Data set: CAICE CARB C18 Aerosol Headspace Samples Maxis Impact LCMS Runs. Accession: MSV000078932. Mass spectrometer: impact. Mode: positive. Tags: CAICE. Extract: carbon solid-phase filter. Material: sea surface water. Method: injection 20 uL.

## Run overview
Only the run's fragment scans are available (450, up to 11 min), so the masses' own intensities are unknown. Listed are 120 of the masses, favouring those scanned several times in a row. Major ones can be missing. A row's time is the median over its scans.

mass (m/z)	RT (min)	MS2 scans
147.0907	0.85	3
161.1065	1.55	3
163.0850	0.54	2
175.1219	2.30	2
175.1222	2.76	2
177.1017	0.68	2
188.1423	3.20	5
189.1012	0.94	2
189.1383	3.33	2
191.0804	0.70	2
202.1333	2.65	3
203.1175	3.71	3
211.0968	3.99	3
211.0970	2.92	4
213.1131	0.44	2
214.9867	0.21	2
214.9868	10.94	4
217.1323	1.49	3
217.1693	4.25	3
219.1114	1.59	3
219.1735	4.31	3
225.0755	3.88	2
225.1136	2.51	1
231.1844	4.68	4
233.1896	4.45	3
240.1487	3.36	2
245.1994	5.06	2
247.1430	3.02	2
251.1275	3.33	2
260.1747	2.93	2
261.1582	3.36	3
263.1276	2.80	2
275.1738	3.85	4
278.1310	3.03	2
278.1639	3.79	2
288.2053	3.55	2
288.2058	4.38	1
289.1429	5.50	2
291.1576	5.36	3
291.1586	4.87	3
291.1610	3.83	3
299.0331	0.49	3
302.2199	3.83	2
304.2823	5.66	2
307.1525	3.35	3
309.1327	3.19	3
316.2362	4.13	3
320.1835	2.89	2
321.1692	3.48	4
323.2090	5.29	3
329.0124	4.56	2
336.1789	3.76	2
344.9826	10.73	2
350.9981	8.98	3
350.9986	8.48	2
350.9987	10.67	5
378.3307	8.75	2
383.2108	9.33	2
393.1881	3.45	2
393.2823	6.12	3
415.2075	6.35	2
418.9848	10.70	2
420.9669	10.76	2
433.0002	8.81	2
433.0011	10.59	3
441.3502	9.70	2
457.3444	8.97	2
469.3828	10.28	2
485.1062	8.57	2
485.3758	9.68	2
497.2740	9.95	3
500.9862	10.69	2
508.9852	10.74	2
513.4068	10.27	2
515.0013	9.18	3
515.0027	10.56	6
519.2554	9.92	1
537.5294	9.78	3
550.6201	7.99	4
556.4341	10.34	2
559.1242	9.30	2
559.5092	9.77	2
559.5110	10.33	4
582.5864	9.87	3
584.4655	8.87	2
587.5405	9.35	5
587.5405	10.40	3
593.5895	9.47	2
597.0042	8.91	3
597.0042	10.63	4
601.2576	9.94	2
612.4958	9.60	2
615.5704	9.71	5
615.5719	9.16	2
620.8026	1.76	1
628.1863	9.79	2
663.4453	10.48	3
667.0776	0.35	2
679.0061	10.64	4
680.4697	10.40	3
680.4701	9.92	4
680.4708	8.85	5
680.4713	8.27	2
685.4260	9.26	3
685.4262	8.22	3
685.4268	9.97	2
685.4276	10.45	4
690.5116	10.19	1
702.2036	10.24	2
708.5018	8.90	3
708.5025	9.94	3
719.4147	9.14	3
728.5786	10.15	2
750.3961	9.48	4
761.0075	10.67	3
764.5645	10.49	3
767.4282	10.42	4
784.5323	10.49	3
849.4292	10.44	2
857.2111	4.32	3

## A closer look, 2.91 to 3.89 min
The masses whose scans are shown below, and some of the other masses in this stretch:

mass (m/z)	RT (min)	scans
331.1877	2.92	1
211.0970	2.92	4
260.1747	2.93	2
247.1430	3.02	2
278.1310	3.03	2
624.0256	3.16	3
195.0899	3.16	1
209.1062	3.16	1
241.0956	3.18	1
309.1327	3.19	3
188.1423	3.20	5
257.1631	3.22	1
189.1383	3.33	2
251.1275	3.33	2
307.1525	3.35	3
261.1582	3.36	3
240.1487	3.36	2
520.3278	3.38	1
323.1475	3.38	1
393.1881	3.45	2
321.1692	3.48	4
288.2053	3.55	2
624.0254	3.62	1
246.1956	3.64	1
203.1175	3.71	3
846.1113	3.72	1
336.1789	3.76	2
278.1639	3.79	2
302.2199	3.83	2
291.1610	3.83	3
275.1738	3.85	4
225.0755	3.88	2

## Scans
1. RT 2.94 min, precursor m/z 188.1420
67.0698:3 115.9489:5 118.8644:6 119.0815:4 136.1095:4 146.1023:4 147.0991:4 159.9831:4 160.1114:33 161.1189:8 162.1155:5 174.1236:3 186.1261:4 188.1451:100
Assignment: Ion formula probably C13H18N+.

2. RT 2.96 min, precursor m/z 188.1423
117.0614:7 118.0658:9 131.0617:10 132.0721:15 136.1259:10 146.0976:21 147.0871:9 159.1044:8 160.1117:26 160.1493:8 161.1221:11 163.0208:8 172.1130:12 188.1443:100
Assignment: Likely formula C13H17N ([M+H]+, ion C13H18N+).
Candidates for C13H17N [M+H]+, with the chance of each: 1,2,3,4,5,6,7,8-octahydroacridine, c1c2c(nc3c1CCCC3)CCCC2 (10%); 2,2,4,7-tetramethyl-1H-quinoline, CC1=CC(C)(C)Nc2cc(C)ccc21 (4%); other (86%)
Peaks: 118.0658 C8H8N+ (loss of C5H10); 146.0976 C10H12N+ (loss of C3H6); 160.1117 C11H14N+ (loss of C2H4); 172.1130 C12H14N+ (loss of CH4); 188.1443 precursor

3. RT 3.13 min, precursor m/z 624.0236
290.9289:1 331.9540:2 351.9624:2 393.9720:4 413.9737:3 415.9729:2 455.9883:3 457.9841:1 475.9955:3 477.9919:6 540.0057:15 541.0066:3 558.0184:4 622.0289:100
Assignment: Reads as inorganic or metal-containing ion. This scan alone may not settle the call.

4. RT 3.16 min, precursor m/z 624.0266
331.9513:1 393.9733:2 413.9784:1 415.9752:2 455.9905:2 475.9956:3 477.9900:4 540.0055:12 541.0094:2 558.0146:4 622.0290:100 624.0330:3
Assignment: Reads as inorganic or metal-containing ion. This scan alone may not settle the call.

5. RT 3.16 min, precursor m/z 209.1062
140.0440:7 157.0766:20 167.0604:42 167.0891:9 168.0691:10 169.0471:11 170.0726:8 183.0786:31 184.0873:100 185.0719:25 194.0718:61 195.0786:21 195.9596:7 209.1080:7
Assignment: Probably not a sample metabolite as such: calcium adduct ion, CaC8H20NONa+.

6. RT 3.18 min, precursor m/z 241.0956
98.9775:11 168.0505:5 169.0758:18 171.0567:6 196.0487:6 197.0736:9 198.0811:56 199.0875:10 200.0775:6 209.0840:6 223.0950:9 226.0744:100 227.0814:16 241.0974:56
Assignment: Likely formula C14H12N2O2 ([M+H]+, ion C14H13N2O2+).
Candidates for C14H12N2O2 [M+H]+, with the chance of each: 2-(1H-benzimidazol-2-yl)-6-methoxyphenol, COc1cccc(-c2nc3ccccc3[nH]2)c1O (22%); 4-(1H-benzimidazol-2-yl)-2-methoxyphenol, COc1cc(-c2nc3ccccc3[nH]2)ccc1O (12%); other (66%)
Peaks: 169.0758 C11H9N2+ (loss of C3H4O2); 171.0567 C10H7N2O+ (loss of C4H6O); 199.0875 C12H11N2O+ (loss of C2H2O); 227.0814 C13H11N2O2+ (loss of CH2); 241.0974 precursor

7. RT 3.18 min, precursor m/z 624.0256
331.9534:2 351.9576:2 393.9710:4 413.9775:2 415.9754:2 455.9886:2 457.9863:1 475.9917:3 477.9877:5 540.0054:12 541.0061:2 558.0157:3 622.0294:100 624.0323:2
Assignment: Reads as inorganic or metal-containing ion. This scan alone may not settle the call.

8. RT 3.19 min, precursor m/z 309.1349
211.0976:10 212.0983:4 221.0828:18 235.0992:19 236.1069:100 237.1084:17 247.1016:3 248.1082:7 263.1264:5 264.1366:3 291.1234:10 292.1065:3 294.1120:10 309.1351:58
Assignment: Probably not a sample metabolite as such: nickel adduct ion, NiC16H27O2+.

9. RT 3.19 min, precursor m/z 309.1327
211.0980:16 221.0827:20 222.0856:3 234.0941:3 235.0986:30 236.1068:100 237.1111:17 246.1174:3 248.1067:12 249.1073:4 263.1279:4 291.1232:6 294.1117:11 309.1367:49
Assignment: Reads as metal adduct ion.

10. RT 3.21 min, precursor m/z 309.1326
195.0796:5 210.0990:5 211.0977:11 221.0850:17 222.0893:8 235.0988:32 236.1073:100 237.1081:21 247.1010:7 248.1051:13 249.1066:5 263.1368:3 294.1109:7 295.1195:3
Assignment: Probably not a sample metabolite as such: nickel adduct ion, NiC16H27O2+.

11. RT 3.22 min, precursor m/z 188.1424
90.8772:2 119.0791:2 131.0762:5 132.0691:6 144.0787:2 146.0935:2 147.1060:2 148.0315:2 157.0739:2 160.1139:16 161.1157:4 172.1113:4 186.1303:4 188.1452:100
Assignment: Likely formula C13H17N ([M+H]+, ion C13H18N+).

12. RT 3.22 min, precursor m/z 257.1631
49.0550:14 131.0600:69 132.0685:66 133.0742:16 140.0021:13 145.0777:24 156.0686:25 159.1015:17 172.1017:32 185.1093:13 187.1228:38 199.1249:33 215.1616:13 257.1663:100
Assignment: Ion formula probably C16H21N2O+.
Peaks: 131.0600 C8H7N2+; 145.0777 C9H9N2+; 185.1093 C12H13N2+ (loss of C4H8O); 187.1228 C12H15N2+ (loss of C4H6O); 199.1249 C13H15N2+ (loss of C3H6O); 257.1663 precursor

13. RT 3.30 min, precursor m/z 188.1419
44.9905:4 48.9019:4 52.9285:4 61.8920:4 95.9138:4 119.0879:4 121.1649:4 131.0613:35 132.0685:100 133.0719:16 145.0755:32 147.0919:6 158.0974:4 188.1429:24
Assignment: Ion formula probably C13H18N+. This scan alone may not settle the call. Much of the strong signal is not assigned to this ion.

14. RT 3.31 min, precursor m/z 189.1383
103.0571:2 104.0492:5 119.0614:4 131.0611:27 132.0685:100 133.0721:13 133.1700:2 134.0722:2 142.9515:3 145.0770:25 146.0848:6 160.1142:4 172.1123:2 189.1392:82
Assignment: [M+H]+ of C12H16N2; a weak lead is 2-pentyl-1H-benzimidazole, CCCCCc1nc2ccccc2[nH]1 or something close to it.
Candidates for C12H16N2 [M+H]+, with the chance of each: 2-pentyl-1H-benzimidazole, CCCCCc1nc2ccccc2[nH]1 (30%); 2-(3-methylbutyl)-1H-benzimidazole, CC(C)CCc1nc2ccccc2[nH]1 (6%); other (64%)
Peaks: 104.0492 C7H6N+ (loss of C5H11N); 119.0614 C7H7N2+ (loss of C5H10); 131.0611 C8H7N2+ (loss of C4H10); 145.0770 C9H9N2+ (loss of C3H8); 189.1392 precursor

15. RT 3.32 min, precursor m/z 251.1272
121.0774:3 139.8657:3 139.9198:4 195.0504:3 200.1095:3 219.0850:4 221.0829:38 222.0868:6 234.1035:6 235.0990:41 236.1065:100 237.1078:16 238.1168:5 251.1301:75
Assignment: Likely formula C15H14N4 ([M+H]+, ion C15H15N4+). This scan alone may not settle the call.
Peaks: 221.0829 C13H9N4+ (loss of C2H6); 234.1035 C15H12N3+ (loss of NH3); 235.0990 C14H11N4+ (loss of CH4); 251.1301 precursor

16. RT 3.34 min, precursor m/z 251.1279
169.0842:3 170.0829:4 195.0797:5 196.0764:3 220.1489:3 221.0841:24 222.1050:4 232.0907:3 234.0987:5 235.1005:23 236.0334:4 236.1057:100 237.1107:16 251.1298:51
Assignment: Likely formula C15H14N4 ([M+H]+, ion C15H15N4+).
Peaks: 221.0841 C13H9N4+ (loss of C2H6); 222.1050 C14H12N3+ (loss of CH3N); 235.1005 C14H11N4+ (loss of CH4); 251.1298 precursor

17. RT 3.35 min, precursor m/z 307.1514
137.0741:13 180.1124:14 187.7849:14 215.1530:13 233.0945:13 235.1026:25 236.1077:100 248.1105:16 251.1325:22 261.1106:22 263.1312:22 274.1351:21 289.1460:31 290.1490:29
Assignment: Ion formula probably C17H23O5+. The call may need more than this one scan. Much of the strong signal is not assigned to this ion.

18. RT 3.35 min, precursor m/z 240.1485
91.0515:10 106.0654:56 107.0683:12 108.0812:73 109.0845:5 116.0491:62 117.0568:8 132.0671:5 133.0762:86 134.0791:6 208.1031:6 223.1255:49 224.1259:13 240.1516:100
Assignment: C15H17N3, seen as [M+H]+. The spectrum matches Ditolylguanidine, Cc1ccccc1N=C(N)Nc1ccccc1C (MSI level 2). A positional isomer or stereoisomer could give the same spectrum. (Benzene and substituted derivatives).
Peaks: 106.0654 C7H8N+ (*Nc1ccccc1C); 108.0812 C7H10N+ (*Nc1ccccc1C); 116.0491 C8H6N+; 133.0762 C8H9N2+ (*C(N)=Nc1ccccc1C); 223.1255 C15H15N2+ (loss of NH3); 240.1516 precursor

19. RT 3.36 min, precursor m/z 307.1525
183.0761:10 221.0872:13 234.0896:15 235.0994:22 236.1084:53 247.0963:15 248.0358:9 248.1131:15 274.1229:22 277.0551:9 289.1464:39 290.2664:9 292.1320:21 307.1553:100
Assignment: Ion formula probably C15H24NaO5+. The call may need more than this one scan. Much of the strong signal is not assigned to this ion.

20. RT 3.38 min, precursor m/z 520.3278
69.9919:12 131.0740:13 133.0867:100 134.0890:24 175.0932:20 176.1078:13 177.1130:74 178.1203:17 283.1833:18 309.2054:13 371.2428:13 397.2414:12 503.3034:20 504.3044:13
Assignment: [M+NH4]+ of C22H46O12, probably undecaethylene glycol, OCCOCCOCCOCCOCCOCCOCCOCCOCCOCCOCCO.
Candidates for C22H46O12 [M+NH4]+, with the chance of each: undecaethylene glycol, OCCOCCOCCOCCOCCOCCOCCOCCOCCOCCOCCO (71%); other (29%)
Peaks: 133.0867 C6H13O3+ (*CCOCCOCCO); 176.1078 C11H14NO+; 177.1130 C8H17O4+ (*CCOCCOCCOCCO); 371.2428 C20H35O6+; 503.3034 C22H47O12+ (loss of NH3); 504.3044 C21H46NO12+ (loss of CH4)

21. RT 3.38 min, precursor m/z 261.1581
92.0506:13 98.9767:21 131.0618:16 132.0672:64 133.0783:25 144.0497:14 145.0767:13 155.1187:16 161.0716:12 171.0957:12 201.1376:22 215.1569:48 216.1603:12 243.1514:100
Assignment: Likely formula C15H20N2O2 ([M+H]+, ion C15H21N2O2+).
Candidates for C15H20N2O2 [M+H]+, with the chance of each: 8-imidazo[1,5-a]pyridin-5-yloctanoic acid, O=C(O)CCCCCCCc1cccc2cncn12 (6%); 8-(1H-benzimidazol-2-yl)-1-hydroxyoctan-2-one, O=C(CO)CCCCCCc1nc2ccccc2[nH]1 (6%); other (88%)
Peaks: 92.0506 C6H6N+; 131.0618 C8H7N2+; 145.0767 C9H9N2+; 155.1187 C8H15N2O+; 161.0716 C9H9N2O+; 201.1376 C13H17N2+ (loss of C2H4O2); 243.1514 C15H19N2O+ (loss of H2O)

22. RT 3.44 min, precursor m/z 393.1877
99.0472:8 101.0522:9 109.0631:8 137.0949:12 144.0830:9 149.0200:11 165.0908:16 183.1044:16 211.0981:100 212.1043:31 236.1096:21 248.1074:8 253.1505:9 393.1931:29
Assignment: Ion formula probably C21H29O7+.
Peaks: 109.0631 C7H9O+; 137.0949 C9H13O+; 165.0908 C10H13O2+; 211.0981 C11H15O4+; 393.1931 precursor

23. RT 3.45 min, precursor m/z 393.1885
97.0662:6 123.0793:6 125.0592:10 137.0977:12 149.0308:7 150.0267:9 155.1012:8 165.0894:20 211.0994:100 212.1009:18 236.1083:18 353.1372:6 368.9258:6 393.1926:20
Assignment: Ion formula probably C21H29O7+. This scan alone may not settle the call. Much of the strong signal is not assigned to this ion.

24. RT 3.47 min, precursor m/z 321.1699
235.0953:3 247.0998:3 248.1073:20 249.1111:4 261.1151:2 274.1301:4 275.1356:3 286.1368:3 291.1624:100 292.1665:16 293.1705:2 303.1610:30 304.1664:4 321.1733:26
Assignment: Reads as metal adduct ion.

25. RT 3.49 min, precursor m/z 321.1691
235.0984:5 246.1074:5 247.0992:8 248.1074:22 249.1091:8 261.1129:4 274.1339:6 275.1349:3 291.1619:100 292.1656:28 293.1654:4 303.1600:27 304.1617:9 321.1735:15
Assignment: Reads as metal adduct ion.

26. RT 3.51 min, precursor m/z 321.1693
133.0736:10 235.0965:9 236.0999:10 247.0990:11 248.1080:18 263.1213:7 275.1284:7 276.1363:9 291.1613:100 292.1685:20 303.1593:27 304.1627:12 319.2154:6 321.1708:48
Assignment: Reads as metal adduct ion.

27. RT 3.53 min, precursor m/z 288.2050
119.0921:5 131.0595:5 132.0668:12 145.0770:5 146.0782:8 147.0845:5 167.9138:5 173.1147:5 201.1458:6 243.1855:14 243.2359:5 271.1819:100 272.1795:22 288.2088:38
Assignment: Likely formula C17H25N3O ([M+H]+, ion C17H26N3O+).
Candidates for C17H25N3O [M+H]+, with the chance of each: NC(=O)CCCCCCCCCc1nc2ccccc2[nH]1 (in silico) (14%); other (86%)
Peaks: 131.0595 C8H7N2+; 145.0770 C9H9N2+; 243.1855 C16H23N2+ (loss of CH3NO); 271.1819 C17H23N2O+ (loss of NH3); 288.2088 precursor

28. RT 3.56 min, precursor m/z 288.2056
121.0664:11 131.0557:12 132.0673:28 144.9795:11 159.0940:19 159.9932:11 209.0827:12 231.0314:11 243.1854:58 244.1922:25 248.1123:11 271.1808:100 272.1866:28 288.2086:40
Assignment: Ion formula probably C17H26N3O+.
Peaks: 121.0664 C8H9O+; 243.1854 C16H23N2+ (loss of CH3NO); 271.1808 C17H23N2O+ (loss of NH3); 288.2086 precursor

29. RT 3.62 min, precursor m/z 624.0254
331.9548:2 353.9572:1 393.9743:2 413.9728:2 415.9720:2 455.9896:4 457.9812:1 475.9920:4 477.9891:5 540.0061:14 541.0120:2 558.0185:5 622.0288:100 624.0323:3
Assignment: Reads as inorganic or metal-containing ion. This scan alone may not settle the call.

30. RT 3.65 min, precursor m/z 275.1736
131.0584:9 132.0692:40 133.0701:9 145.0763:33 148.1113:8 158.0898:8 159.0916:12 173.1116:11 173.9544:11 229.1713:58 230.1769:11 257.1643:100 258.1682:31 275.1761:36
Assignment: Tentatively 9-(1H-benzimidazol-2-yl)nonanoic acid, O=C(O)CCCCCCCCc1nc2ccccc2[nH]1 (C16H22N2O2, [M+H]+).
Candidates for C16H22N2O2 [M+H]+, with the chance of each: 9-(1H-benzimidazol-2-yl)nonanoic acid, O=C(O)CCCCCCCCc1nc2ccccc2[nH]1 (68%); other (32%)
Peaks: 145.0763 C9H9N2+; 148.1113 C10H14N+; 159.0916 C10H11N2+; 229.1713 C15H21N2+ (loss of CH2O2); 257.1643 C16H21N2O+ (loss of H2O); 275.1761 precursor

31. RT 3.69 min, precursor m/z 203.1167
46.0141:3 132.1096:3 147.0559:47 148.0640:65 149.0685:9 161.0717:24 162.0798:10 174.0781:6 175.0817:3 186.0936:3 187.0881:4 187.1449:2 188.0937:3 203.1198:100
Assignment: Likely formula C12H14N2O ([M+H]+, ion C12H15N2O+). Likely class: Benzimidazoles.
Peaks: 147.0559 C8H7N2O+ (loss of C4H8); 161.0717 C9H9N2O+ (loss of C3H6); 186.0936 C12H12NO+ (loss of NH3); 187.0881 C11H11N2O+ (loss of CH4); 203.1198 precursor

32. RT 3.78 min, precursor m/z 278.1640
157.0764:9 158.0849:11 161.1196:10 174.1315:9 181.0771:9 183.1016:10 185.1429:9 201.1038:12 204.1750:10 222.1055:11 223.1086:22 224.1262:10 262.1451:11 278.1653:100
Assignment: Formula: undetermined. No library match.

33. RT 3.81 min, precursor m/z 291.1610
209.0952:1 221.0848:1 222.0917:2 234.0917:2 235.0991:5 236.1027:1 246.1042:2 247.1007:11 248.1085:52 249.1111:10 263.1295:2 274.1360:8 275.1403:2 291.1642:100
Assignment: Likely formula C18H18N4 ([M+H]+, ion C18H19N4+).
Candidates for C18H18N4 [M+H]+, with the chance of each: spiro[1,3-dihydroimidazo[4,5-b]phenazine-2,1'-cyclohexane], c1ccc2nc3cc4c(cc3nc2c1)NC1(CCCCC1)N4 (23%); other (77%)
Peaks: 235.0991 C14H11N4+ (loss of C4H8); 246.1042 C16H12N3+ (loss of C2H7N); 247.1007 C15H11N4+ (loss of C3H8); 274.1360 C18H16N3+ (loss of NH3)

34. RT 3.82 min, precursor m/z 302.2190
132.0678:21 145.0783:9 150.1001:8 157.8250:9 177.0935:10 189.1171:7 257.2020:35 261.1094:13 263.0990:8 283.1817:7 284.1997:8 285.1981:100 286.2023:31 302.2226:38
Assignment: Likely formula C18H27N3O ([M+H]+, ion C18H28N3O+). This scan alone may not settle the call.
Candidates for C18H27N3O [M+H]+, with the chance of each: NC(=O)CCCCCCCCCCc1nc2ccccc2[nH]1 (in silico) (17%); other (83%)
Peaks: 257.2020 C17H25N2+ (loss of CH3NO); 285.1981 C18H25N2O+ (loss of NH3); 302.2226 precursor

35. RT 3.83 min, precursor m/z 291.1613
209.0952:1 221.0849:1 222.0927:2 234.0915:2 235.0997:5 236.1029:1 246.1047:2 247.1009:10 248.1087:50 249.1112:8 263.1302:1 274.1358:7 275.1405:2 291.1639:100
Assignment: Likely formula C18H18N4 ([M+H]+, ion C18H19N4+).

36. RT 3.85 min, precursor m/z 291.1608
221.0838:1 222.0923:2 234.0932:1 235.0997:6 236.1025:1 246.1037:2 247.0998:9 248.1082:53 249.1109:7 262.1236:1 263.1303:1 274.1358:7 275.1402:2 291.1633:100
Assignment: Likely formula C18H18N4 ([M+H]+, ion C18H19N4+).
Candidates for C18H18N4 [M+H]+, with the chance of each: spiro[1,3-dihydroimidazo[4,5-b]phenazine-2,1'-cyclohexane], c1ccc2nc3cc4c(cc3nc2c1)NC1(CCCCC1)N4 (23%); other (77%)
Peaks: 235.0997 C14H11N4+ (loss of C4H8); 247.0998 C15H11N4+ (loss of C3H8); 274.1358 C18H16N3+ (loss of NH3); 291.1633 precursor

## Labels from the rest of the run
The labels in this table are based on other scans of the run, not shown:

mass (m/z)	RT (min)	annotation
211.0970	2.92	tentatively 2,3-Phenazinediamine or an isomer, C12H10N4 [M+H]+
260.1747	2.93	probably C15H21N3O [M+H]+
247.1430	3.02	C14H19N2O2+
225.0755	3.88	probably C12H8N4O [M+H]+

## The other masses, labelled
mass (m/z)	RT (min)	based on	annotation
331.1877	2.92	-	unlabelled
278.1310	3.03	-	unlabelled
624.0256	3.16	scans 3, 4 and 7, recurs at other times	probably an inorganic or metal-containing ion (perhaps background, or a peak's tail)
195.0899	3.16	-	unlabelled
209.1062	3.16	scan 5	probably a calcium adduct ion
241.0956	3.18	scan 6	probably C14H12N2O2 [M+H]+
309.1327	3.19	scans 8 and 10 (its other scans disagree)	probably a nickel adduct ion
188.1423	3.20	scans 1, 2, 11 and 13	probably C13H17N [M+H]+
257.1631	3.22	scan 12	tentatively C16H21N2O+
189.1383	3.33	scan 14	tentatively 2-pentyl-1H-benzimidazole or an isomer, C12H16N2 [M+H]+
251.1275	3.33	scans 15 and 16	probably C15H14N4 [M+H]+
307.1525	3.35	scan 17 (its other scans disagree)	tentatively C17H23O5+ (the spectrum may be mixed)
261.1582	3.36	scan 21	probably C15H20N2O2 [M+H]+
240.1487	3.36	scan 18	putatively Ditolylguanidine, C15H17N3 [M+H]+, usually a lab contaminant
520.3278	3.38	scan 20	likely undecaethylene glycol, C22H46O12 [M+NH4]+, usually a lab contaminant
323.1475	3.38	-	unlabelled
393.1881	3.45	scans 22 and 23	tentatively C21H29O7+
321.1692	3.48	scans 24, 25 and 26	probably a metal adduct ion
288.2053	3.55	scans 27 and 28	probably C17H25N3O [M+H]+
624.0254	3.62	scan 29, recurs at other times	probably an inorganic or metal-containing ion (perhaps background, or a peak's tail)
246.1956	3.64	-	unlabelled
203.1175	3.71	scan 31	probably C12H14N2O [M+H]+
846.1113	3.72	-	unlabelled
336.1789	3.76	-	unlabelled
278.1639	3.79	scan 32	unlabelled
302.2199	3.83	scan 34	probably C18H27N3O [M+H]+
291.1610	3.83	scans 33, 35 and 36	probably C18H18N4 [M+H]+
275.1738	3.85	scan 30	tentatively 9-(1H-benzimidazol-2-yl)nonanoic acid, C16H22N2O2 [M+H]+